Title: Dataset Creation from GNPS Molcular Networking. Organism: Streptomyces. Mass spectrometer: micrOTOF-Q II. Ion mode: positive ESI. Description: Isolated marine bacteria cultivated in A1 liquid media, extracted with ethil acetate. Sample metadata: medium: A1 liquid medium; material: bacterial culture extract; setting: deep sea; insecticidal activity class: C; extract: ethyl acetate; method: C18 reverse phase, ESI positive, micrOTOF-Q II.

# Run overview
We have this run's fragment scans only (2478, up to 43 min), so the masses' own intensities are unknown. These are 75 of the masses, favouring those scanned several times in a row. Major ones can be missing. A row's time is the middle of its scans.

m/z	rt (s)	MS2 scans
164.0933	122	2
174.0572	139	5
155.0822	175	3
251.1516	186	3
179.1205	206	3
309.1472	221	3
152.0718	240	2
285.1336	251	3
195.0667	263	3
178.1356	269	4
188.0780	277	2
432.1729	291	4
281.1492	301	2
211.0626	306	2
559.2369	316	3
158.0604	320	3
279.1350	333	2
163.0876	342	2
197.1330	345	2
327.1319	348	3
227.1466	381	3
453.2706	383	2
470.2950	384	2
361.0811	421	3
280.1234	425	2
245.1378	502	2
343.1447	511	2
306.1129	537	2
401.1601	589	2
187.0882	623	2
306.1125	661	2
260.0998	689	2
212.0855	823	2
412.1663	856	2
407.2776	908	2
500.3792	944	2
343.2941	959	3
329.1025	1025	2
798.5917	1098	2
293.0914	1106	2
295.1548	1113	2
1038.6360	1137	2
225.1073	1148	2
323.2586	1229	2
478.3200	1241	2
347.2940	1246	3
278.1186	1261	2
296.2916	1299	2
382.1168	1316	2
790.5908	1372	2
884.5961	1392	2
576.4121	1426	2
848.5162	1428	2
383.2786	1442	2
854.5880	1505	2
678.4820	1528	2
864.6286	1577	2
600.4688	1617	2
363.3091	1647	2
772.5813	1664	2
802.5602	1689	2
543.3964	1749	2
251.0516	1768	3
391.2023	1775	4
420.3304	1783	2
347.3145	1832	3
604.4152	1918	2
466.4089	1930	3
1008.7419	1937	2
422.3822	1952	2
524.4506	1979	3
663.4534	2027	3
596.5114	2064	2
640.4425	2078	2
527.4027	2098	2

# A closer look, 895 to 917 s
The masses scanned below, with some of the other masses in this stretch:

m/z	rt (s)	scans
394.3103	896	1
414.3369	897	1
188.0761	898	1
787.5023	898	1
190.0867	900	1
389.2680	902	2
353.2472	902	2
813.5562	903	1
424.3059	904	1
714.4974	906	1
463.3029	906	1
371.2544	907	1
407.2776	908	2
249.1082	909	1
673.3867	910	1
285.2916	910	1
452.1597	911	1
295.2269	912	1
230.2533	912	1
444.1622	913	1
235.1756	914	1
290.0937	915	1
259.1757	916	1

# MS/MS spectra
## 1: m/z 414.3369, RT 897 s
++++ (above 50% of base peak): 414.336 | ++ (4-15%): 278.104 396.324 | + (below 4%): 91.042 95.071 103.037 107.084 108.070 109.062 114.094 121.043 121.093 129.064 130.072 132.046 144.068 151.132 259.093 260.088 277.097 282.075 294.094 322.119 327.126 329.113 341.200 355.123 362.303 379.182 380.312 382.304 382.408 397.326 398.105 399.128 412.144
Best ion formula, uncertain: C27H44NO2+.

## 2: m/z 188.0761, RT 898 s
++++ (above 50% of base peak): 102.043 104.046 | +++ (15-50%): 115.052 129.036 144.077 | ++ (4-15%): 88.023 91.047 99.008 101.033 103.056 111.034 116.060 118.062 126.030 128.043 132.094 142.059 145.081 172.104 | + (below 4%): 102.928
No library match. Formula: undetermined. Fragments with one fitting formula: 101.033 C3H5N2O2+.

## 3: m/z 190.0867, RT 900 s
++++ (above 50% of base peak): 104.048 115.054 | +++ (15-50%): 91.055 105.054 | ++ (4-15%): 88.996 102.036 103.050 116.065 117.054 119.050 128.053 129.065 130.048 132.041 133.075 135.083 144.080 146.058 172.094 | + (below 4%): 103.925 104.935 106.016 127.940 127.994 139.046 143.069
Likely formula C11H11NO2 ([M+H]+, ion C11H12NO2+).
Fragment ions:
m/z 91.055 C7H7+
m/z 104.048 C7H6N+
m/z 115.054 C9H7+
m/z 144.080 C10H10N+

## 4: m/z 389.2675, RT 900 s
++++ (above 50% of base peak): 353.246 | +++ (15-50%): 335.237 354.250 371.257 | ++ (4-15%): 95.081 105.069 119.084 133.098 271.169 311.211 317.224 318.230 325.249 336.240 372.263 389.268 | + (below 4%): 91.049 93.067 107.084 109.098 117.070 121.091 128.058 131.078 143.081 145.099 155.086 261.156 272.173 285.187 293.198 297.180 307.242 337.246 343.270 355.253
Composition C24H37O4+; not identified further. Class: Steroids and steroid derivatives.
Fragment ions:
m/z 105.069 C8H9+
m/z 119.084 C9H11+
m/z 271.169 C18H23O2+
m/z 317.224 C24H29+
m/z 325.249 C23H33O+
m/z 335.237 C24H31O+
m/z 353.246 C24H33O2+
m/z 371.257 C24H35O3+
m/z 389.268 precursor

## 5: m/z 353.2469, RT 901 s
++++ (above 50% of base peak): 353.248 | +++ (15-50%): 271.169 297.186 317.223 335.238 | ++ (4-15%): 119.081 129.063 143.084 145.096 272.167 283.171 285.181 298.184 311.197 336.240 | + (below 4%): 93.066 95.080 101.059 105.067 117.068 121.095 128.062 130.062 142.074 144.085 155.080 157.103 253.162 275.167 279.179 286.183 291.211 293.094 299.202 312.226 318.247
Composition C24H33O2+; not identified further. Possibly formed in the source.

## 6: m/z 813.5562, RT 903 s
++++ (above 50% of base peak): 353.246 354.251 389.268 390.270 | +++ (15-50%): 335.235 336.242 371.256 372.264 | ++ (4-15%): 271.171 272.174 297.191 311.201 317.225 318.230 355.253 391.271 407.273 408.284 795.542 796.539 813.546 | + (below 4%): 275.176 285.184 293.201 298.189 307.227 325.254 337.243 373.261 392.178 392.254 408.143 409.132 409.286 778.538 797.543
Composition C48H77O10+; not identified further. Class: Steroids and steroid derivatives.
Fragment ions:
m/z 297.191 C13H29O7+
m/z 311.201 C21H27O2+
m/z 317.225 C24H29+
m/z 335.235 C24H31O+
m/z 336.242 C24H32O+•
m/z 353.246 C24H33O2+
m/z 371.256 C24H35O3+
m/z 372.264 C24H36O3+•
m/z 389.268 C24H37O4+
m/z 407.273 C31H35+
m/z 795.542 C48H75O9+
m/z 813.546 precursor

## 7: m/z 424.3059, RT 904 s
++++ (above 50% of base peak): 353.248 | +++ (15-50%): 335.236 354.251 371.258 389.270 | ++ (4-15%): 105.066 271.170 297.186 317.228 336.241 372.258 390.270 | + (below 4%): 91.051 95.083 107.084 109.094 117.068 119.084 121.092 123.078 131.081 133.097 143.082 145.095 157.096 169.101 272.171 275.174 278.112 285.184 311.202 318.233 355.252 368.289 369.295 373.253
Likely 7-Ketodeoxycholic acid, CC(CCC(=O)O)C1CCC2C3C(=O)CC4CC(O)CCC4(C)C3CC(O)C12C or a close isomer (C24H38O5, [M+NH4]+). Class: Steroids and steroid derivatives.
Possible structures for C24H38O5 [M+NH4]+ (probability):
7-Ketodeoxycholic acid, CC(CCC(=O)O)C1CCC2C3C(=O)CC4CC(O)CCC4(C)C3CC(O)C12C, p=0.47
none of these, p=0.53
Fragment ions:
m/z 335.236 C24H31O+
m/z 353.248 C24H33O2+
m/z 371.258 C24H35O3+
m/z 389.270 C24H37O4+

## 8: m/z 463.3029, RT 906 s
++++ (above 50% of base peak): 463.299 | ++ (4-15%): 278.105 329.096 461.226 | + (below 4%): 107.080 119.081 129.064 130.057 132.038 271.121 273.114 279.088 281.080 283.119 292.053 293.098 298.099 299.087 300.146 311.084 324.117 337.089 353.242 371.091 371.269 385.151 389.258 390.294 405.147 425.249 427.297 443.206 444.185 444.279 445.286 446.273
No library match. Formula: undetermined. Losses from the precursor: NH3 to 446.273. Fragments with one fitting formula: 119.081 C4H11N2O2+.

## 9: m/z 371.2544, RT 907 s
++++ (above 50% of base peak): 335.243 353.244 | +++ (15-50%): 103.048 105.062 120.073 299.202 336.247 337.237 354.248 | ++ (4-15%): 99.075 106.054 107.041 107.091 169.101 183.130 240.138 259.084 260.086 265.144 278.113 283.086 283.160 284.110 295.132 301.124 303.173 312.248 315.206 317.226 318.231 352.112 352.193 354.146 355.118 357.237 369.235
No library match. Formula: undetermined. Losses from the precursor: H2O to 353.244. Fragments with one fitting formula: 169.101 C13H13+.

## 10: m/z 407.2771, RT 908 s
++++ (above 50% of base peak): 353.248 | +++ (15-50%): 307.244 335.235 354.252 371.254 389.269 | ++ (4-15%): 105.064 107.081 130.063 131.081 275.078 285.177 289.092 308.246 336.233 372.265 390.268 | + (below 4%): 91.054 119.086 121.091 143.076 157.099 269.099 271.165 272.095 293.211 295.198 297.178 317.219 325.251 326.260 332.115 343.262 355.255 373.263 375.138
Appears at about the same time as scan 7, and the two masses fit one molecule, C24H38O5, as [M+NH4]+ there and [M+H]+ here. Without that clue: [M+H]+ of C24H38O5; best candidate, uncertain: 3-alpha-7-beta-12-keto, CC(CCC(=O)O)C1CCC2C3C(O)CC4CC(O)CCC4(C)C3CC(=O)C12C. Class: Steroids and steroid derivatives.
Possible structures for C24H38O5 [M+H]+ (probability):
3-alpha-7-beta-12-keto, CC(CCC(=O)O)C1CCC2C3C(O)CC4CC(O)CCC4(C)C3CC(=O)C12C, p=0.61
3alpha,12beta-Dihydroxy-11-oxo-5beta-cholan-24-oic Acid, CC(CCC(=O)O)C1CCC2C3CCC4CC(O)CCC4(C)C3C(=O)C(O)C12C, p=0.04
3alpha,9alpha-Dihydroxy-11-oxo-5beta-cholan-24-oic Acid, CC(CCC(=O)O)C1CCC2C3CCC4CC(O)CCC4(C)C3(O)C(=O)CC12C, p=0.03
CC(CCC(=O)O)C1CCC2C3C(O)C(=O)C4CC(O)CCC4(C)C3CCC12C, p=0.03
none of these, p=0.29
Fragment ions:
m/z 335.235 C24H31O+
m/z 353.248 C24H33O2+
m/z 371.254 C24H35O3+
m/z 372.265 C24H36O3+•
m/z 389.269 C24H37O4+

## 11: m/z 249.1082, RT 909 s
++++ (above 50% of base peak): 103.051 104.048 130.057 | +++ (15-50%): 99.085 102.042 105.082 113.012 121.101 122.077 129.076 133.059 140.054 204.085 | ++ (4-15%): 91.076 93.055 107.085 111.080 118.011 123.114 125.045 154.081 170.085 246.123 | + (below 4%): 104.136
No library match. Formula: undetermined. Losses from the precursor: CH3NO to 204.085, C6H10O4 to 103.051. Fragments with one fitting formula: 121.101 C9H13+, 111.080 C7H11O+, 107.085 C8H11+.

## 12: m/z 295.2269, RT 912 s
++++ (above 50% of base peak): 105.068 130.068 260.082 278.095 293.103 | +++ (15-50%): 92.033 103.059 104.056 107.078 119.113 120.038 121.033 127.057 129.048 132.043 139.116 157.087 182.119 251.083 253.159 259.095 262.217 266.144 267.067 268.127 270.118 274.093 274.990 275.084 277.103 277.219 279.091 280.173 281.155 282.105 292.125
Best ion formula, uncertain: C18H31O3+. Some main peaks are unassigned, so the spectrum may be mixed.

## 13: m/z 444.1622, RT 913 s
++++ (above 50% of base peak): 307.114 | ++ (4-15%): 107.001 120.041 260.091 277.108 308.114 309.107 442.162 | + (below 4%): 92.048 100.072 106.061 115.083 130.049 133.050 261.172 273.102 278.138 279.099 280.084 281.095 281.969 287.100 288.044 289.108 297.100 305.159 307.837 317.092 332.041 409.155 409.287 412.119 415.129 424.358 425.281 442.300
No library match. Ranked ion formulas (unconfirmed): C19H30N3O5S2+ 0.08.

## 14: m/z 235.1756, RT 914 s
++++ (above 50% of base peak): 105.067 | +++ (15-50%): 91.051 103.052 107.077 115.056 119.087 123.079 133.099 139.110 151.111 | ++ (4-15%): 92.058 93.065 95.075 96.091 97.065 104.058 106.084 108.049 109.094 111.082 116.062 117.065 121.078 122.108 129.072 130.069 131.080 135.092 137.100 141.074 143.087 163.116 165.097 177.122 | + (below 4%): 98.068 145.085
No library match. Formula: undetermined. Fragments with one fitting formula: 131.080 C5H11N2O2+.

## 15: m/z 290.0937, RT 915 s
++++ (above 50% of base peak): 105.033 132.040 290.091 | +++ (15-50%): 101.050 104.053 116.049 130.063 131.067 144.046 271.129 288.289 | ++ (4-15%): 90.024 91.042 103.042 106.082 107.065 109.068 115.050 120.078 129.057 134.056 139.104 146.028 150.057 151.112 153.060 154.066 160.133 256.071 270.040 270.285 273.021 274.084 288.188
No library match. Formula: undetermined. Fragments with one fitting formula: 151.112 C10H15O+, 116.049 C8H6N+.

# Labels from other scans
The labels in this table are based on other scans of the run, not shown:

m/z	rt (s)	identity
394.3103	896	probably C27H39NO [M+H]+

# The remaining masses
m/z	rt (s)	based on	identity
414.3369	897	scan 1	tentatively C27H44NO2+
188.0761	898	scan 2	not assigned
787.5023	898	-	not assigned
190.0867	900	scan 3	probably C11H11NO2 [M+H]+
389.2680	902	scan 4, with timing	probably [M+H-H2O]+ of the molecule that gives 424.3059 (likely 7-Ketodeoxycholic acid or an isomer)
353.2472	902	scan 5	probably C24H33O2+
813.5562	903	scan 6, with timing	probably [2M+H]+ of the molecule that gives 424.3059 (likely 7-Ketodeoxycholic acid or an isomer)
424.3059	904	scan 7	likely 7-Ketodeoxycholic acid or an isomer, C24H38O5 [M+NH4]+
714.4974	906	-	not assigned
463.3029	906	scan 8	not assigned
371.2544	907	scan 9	not assigned
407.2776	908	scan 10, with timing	tentatively 3-alpha-7-beta-12-keto, C24H38O5 [M+H]+, though it may just be [M+H]+ of the molecule that gives 424.3059 (likely 7-Ketodeoxycholic acid or an isomer)
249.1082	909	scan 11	not assigned
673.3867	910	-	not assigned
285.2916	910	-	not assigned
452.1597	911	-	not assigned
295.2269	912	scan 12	tentatively C18H31O3+ (the spectrum may be mixed)
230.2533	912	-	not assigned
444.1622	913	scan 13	not assigned
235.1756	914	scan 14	not assigned
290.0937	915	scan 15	not assigned
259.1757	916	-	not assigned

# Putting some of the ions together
- At 904 s, 3 masses probably come from one molecule, likely 7-Ketodeoxycholic acid or an isomer (C24H38O5): 424.3059 [M+NH4]+, 389.2680 [M+H-H2O]+ and 813.5562 [2M+H]+.